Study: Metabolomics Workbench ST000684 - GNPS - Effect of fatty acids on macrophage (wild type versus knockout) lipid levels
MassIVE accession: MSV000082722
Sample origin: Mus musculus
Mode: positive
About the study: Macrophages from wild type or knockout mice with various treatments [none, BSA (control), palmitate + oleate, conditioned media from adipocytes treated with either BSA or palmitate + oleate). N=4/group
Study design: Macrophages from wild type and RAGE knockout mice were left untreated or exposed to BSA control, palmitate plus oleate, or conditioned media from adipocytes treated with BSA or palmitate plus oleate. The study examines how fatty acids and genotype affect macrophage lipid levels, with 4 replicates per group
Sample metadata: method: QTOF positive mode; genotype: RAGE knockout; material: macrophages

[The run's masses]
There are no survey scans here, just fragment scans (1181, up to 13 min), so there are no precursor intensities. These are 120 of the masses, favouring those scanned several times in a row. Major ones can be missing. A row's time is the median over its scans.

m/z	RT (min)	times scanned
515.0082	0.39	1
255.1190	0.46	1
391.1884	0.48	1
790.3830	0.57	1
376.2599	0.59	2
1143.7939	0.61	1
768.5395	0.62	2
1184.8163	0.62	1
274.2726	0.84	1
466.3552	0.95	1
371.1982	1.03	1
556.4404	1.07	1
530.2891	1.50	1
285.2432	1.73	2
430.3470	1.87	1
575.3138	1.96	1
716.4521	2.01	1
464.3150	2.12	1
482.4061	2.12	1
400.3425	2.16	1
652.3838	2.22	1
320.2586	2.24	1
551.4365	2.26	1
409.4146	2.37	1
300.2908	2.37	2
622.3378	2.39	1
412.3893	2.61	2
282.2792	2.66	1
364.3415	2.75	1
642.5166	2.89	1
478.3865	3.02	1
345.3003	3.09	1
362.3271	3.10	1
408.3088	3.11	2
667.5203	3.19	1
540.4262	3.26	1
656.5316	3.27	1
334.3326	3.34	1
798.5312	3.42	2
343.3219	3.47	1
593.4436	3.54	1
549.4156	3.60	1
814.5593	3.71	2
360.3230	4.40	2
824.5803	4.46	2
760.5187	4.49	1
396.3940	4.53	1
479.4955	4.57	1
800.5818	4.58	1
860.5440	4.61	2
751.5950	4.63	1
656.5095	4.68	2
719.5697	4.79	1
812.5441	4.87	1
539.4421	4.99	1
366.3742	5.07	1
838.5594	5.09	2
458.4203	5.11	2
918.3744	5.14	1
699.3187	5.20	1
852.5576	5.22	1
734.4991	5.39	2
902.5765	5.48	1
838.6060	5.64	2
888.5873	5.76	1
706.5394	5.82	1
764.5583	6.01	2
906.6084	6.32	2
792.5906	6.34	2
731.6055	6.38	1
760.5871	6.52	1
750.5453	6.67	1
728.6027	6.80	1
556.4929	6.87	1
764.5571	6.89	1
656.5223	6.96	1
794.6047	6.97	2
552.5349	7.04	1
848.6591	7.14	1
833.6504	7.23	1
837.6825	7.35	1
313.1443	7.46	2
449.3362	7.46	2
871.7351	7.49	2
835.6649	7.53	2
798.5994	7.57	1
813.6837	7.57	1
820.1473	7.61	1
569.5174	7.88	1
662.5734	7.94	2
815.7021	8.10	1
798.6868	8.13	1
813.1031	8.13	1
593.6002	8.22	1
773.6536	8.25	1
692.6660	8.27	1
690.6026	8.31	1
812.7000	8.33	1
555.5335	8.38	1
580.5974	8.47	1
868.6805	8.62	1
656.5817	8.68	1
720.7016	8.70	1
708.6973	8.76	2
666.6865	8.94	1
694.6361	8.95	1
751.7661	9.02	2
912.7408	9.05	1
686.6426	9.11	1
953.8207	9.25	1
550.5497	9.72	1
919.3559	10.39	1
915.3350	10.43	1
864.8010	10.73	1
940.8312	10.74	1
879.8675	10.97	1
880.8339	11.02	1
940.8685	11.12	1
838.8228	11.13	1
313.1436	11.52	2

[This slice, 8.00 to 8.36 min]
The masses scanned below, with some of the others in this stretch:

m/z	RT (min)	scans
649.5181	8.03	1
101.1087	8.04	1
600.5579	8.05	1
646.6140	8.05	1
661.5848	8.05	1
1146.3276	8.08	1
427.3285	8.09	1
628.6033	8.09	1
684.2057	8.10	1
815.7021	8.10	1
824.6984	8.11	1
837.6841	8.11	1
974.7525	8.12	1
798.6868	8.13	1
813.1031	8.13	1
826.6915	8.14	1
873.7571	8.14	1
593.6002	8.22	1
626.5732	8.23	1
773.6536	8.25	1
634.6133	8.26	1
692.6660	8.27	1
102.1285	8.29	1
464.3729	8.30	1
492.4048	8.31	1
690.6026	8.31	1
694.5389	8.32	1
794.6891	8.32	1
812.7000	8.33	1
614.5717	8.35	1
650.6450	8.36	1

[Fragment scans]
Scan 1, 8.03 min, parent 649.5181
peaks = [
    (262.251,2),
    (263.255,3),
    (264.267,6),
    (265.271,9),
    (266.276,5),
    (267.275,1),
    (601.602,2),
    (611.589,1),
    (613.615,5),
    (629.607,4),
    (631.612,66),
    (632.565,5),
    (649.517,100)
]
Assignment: Ion formula C41H70NaO4+; adduct and structure open. This ion alone may not settle the call.

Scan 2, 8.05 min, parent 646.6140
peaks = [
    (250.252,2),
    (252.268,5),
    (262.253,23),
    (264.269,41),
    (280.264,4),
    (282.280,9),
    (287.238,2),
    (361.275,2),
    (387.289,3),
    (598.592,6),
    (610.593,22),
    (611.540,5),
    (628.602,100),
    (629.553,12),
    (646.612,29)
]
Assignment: Cer 42:3;O2, C42H79NO3, [M+H]+; ceramide by its class-specific fragments. Only the total of carbons and double bonds is known.
Fragment ions:
- m/z 252.268 C17H34N+
- m/z 262.253 C18H32N+
- m/z 264.269 C18H34N+
- m/z 282.280 C18H36NO+
- m/z 598.592 C41H76NO+ (loss of CH4O2)
- m/z 610.593 C42H76NO+ (loss of 2 H2O)
- m/z 628.602 C42H78NO2+ (loss of H2O)
- m/z 646.612 C42H80NO3+ (precursor)

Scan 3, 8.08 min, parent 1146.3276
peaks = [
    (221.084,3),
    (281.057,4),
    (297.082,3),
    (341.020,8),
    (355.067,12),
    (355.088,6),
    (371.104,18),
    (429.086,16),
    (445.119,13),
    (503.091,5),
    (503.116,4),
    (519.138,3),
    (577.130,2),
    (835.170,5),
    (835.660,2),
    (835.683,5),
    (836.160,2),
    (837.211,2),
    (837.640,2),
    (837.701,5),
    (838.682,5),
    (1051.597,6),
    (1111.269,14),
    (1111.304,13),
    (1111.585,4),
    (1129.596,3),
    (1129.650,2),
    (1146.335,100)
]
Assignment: Likely siloxane background ion. A better scan would help confirm this. Estimated probability 0.93.

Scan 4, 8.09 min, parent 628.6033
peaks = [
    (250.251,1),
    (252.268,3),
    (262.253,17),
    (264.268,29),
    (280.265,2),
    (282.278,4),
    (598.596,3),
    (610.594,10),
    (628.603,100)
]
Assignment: Elutes with scan 2, and together they fit one molecule, C42H79NO3, as [M+H]+ there and [M+H-H2O]+ here. So this ion is probably C42H78NO2+.
Fragment ions:
- m/z 252.268 C17H34N+
- m/z 262.253 C18H32N+
- m/z 264.268 C18H34N+
- m/z 280.265 C18H34NO+
- m/z 282.278 C18H36NO+
- m/z 598.596 C41H76NO+ (loss of CH2O)
- m/z 610.594 C42H76NO+ (loss of H2O)
- m/z 628.603 C42H78NO2+ (precursor)

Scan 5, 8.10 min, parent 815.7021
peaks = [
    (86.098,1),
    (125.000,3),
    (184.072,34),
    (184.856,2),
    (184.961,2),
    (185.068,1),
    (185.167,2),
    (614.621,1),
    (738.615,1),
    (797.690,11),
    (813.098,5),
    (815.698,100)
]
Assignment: Level 3: SM 42:1;O2 | C47H95N2O6P | [M+H]+.
Fragment ions:
- m/z 125.000 C2H6O4P+
- m/z 184.072 C5H15NO4P+
- m/z 797.690 C47H94N2O5P+ (loss of H2O)
- m/z 815.698 C47H96N2O6P+ (precursor)

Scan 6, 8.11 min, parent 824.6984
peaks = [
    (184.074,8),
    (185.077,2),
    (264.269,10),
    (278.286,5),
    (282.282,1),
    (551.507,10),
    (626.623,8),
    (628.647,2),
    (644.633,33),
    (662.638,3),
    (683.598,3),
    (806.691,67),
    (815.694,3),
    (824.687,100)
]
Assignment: [M+H]+ of HexCer 43:2;O2, C49H93NO8. Estimated probability 0.97.
Fragment ions:
- m/z 264.269 C18H34N+
- m/z 278.286 C19H36N+
- m/z 626.623 C43H80NO+
- m/z 644.633 C43H82NO2+
- m/z 806.691 C49H92NO7+ (loss of H2O)

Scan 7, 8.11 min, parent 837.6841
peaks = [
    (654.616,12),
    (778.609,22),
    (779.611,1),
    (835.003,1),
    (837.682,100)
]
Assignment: Comes out with scan 5, and the two masses fit one molecule, C47H95N2O6P, as [M+H]+ there and [M+Na]+ here. [M+Na]+ of SM 42:1;O2, C47H95N2O6P. Estimated probability 0.94.
Fragment ions:
- m/z 778.609 C44H86NNaO6P+ (loss of C3H9N)
- m/z 837.682 C47H95N2NaO6P+ (precursor)

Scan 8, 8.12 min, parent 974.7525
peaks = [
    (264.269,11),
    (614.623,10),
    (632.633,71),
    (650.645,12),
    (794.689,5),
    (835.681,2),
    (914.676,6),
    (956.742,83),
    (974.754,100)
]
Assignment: Likely formula C54H103NO13 ([M+H]+, ion C54H104NO13+). Estimated probability 1.00. Class: Sphingolipids.
Fragment ions:
- m/z 264.269 C18H34N+
- m/z 614.623 C42H80NO+
- m/z 632.633 C42H82NO2+
- m/z 650.645 C42H84NO3+
- m/z 794.689 C48H92NO7+
- m/z 956.742 C54H102NO12+ (loss of H2O)
- m/z 974.754 C54H104NO13+ (precursor)

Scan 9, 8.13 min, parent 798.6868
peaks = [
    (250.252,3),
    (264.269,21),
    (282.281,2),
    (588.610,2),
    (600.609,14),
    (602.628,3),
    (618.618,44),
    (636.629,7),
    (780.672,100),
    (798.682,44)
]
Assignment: Likely formula C47H91NO8 ([M+H]+, ion C47H92NO8+). Estimated probability 1.00. Class: Sphingolipids.
Fragment ions:
- m/z 264.269 C18H34N+
- m/z 600.609 C41H78NO+
- m/z 618.618 C41H80NO2+
- m/z 636.629 C41H82NO3+
- m/z 780.672 C47H90NO7+ (loss of H2O)
- m/z 798.682 C47H92NO8+ (precursor)

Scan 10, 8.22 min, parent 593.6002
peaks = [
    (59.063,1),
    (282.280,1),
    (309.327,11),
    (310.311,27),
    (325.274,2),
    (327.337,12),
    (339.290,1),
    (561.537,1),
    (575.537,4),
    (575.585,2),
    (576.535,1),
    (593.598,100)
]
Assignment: [M+H]+ of C38H76N2O2; a weak lead is CCCCCCCCCCCCCCCCCC(=O)NCCNC(=O)CCCCCCCCCCCCCCCCC or something close to it. Estimated probability 0.61. Class: Fatty Acyls.
Fragment ions:
- m/z 309.327 C20H41N2+
- m/z 310.311 C20H40NO+
- m/z 327.337 C20H43N2O+
- m/z 575.585 C38H75N2O+ (loss of H2O)
- m/z 593.598 C38H77N2O2+ (precursor)

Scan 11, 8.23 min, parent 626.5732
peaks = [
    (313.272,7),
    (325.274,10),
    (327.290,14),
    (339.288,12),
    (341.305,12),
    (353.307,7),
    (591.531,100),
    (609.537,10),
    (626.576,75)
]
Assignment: Likely formula C38H72O5 ([M+NH4]+, ion C38H76NO5+). Estimated probability 0.99. Class: Glycerolipids.
Fragment ions:
- m/z 313.272 C19H37O3+
- m/z 325.274 C20H37O3+
- m/z 327.290 C20H39O3+
- m/z 339.288 C21H39O3+
- m/z 341.305 C21H41O3+
- m/z 353.307 C22H41O3+
- m/z 591.531 C38H71O4+ (loss of H2O + NH3)
- m/z 626.576 C38H76NO5+ (precursor)

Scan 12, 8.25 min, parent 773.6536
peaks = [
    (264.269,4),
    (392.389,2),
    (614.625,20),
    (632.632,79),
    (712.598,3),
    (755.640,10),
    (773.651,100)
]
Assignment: Tentatively the lipid PE-Cer 42:1;O2 (C44H89N2O6P, [M+H]+). Estimated probability 0.70.
Fragment ions:
- m/z 264.269 C18H34N+
- m/z 614.625 C42H80NO+
- m/z 632.632 C42H82NO2+
- m/z 755.640 C44H88N2O5P+ (loss of H2O)
- m/z 773.651 C44H90N2O6P+ (precursor)

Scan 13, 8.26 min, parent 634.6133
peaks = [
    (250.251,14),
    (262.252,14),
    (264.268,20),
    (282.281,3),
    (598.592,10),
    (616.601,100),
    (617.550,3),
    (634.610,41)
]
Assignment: Likely formula C41H79NO3 ([M+H]+, ion C41H80NO3+). Estimated probability 0.98.
Fragment ions:
- m/z 250.251 C17H32N+
- m/z 262.252 C18H32N+
- m/z 264.268 C18H34N+
- m/z 598.592 C41H76NO+ (loss of 2 H2O)
- m/z 616.601 C41H78NO2+ (loss of H2O)
- m/z 634.610 C41H80NO3+ (precursor)

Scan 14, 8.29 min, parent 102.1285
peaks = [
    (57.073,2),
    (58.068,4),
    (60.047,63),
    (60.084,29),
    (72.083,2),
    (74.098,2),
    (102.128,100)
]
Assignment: Ion formula probably C6H16N+.

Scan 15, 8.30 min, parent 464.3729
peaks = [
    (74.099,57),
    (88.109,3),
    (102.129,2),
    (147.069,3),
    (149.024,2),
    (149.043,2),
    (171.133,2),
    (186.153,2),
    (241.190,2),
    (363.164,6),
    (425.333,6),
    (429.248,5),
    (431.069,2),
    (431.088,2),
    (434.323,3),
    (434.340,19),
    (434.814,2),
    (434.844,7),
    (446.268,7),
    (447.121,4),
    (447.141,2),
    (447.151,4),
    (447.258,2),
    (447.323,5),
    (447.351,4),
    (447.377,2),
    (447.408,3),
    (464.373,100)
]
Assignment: Ion formula probably C28H50NO4+.

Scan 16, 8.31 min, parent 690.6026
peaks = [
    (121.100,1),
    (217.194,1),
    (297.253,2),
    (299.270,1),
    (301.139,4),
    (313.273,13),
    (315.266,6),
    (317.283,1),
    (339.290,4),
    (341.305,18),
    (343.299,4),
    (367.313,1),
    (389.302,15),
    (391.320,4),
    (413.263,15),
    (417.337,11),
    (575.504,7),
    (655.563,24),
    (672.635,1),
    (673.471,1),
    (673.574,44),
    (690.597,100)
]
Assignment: [M+NH4]+ of DG 40:4, C43H76O5 (rule-based lipid annotation).
Fragment ions:
- m/z 313.273 C19H37O3+
- m/z 339.290 C21H39O3+
- m/z 341.305 C21H41O3+
- m/z 343.299 C24H39O+
- m/z 391.320 C25H43O3+
- m/z 417.337 C27H45O3+
- m/z 575.504 C37H67O4+
- m/z 655.563 C43H75O4+ (loss of H2O + NH3)
- m/z 673.574 C43H77O5+ (loss of NH3)
- m/z 690.597 C43H80NO5+ (precursor)

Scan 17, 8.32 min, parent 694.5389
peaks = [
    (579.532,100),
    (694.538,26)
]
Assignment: Ion formula probably C37H77NO8P+. A better scan would help confirm this.

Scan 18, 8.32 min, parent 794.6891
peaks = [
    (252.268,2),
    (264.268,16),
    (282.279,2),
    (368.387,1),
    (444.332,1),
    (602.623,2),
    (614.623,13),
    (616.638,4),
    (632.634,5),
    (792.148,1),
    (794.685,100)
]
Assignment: Likely formula C48H93NO8 ([M+H-H2O]+, ion C48H92NO7+). Estimated probability 0.99. Class: Sphingolipids.
Fragment ions:
- m/z 252.268 C17H34N+
- m/z 264.268 C18H34N+
- m/z 282.279 C18H36NO+
- m/z 368.387 C24H50NO+
- m/z 444.332 C24H46NO6+
- m/z 602.623 C41H80NO+
- m/z 614.623 C42H80NO+
- m/z 616.638 C42H82NO+
- m/z 632.634 C42H82NO2+
- m/z 794.685 C48H92NO7+ (precursor)

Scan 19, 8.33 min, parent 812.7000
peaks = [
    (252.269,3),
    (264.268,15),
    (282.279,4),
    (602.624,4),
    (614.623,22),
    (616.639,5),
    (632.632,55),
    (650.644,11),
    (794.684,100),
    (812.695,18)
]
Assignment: Comes out with scan 18, and the two masses fit one molecule, C48H93NO8, as [M+H-H2O]+ there and [M+H]+ here. That would make the ion C48H94NO8+.
Fragment ions:
- m/z 264.268 C18H34N+
- m/z 282.279 C18H36NO+
- m/z 602.624 C41H80NO+
- m/z 614.623 C42H80NO+
- m/z 616.639 C42H82NO+
- m/z 632.632 C42H82NO2+
- m/z 650.644 C42H84NO3+
- m/z 794.684 C48H92NO7+ (loss of H2O)
- m/z 812.695 C48H94NO8+ (precursor)

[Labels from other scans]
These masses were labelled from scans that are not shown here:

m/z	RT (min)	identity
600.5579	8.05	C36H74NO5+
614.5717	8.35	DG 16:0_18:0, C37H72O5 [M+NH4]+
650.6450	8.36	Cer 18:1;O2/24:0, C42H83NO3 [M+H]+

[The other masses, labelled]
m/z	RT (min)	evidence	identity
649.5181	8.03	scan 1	probably C41H70NaO4+
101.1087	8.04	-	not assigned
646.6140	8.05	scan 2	Cer 42:3;O2, C42H79NO3 [M+H]+
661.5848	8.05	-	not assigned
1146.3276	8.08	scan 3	probably a siloxane background ion
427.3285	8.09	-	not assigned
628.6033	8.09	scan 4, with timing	probably [M+H-H2O]+ of the molecule that gives 646.6140 (Cer 42:3;O2)
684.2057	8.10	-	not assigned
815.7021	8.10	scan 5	SM 42:1;O2, C47H95N2O6P [M+H]+
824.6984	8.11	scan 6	HexCer 43:2;O2, C49H93NO8 [M+H]+
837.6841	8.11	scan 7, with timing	probably [M+Na]+ of the molecule that gives 815.7021 (SM 42:1;O2)
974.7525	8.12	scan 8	probably C54H103NO13 [M+H]+
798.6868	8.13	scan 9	probably C47H91NO8 [M+H]+
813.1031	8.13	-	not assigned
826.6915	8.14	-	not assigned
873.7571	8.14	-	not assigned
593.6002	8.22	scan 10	tentatively CCCCCCCCCCCCCCCCCC(=O)NCCNC(=O)CCCCCCCCCCCCCCCCC or an isomer, C38H76N2O2 [M+H]+, usually a lab contaminant
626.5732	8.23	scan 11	probably C38H72O5 [M+NH4]+
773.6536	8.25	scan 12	tentatively PE-Cer 42:1;O2, C44H89N2O6P [M+H]+
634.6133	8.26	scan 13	probably C41H79NO3 [M+H]+
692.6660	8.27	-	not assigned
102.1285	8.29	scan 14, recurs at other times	tentatively C6H16N+ (perhaps background, or a peak's tail)
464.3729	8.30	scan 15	tentatively C28H50NO4+
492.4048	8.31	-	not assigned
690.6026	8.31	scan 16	DG 40:4, C43H76O5 [M+NH4]+
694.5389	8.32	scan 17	tentatively C37H77NO8P+
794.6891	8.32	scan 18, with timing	probably [M+H-H2O]+ of the molecule that gives 812.7000 (C48H93NO8)
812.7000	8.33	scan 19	probably C48H93NO8 [M+H]+

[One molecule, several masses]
- At 8.05 min, 2 masses probably come from one molecule, Cer 42:3;O2 (C42H79NO3): 646.6140 [M+H]+ and 628.6033 [M+H-H2O]+.
- At 8.10 min, 2 masses probably come from one molecule, SM 42:1;O2 (C47H95N2O6P): 815.7021 [M+H]+ and 837.6841 [M+Na]+.
- At 8.33 min, 2 masses probably come from one molecule, C48H93NO8: 812.7000 [M+H]+ and 794.6891 [M+H-H2O]+.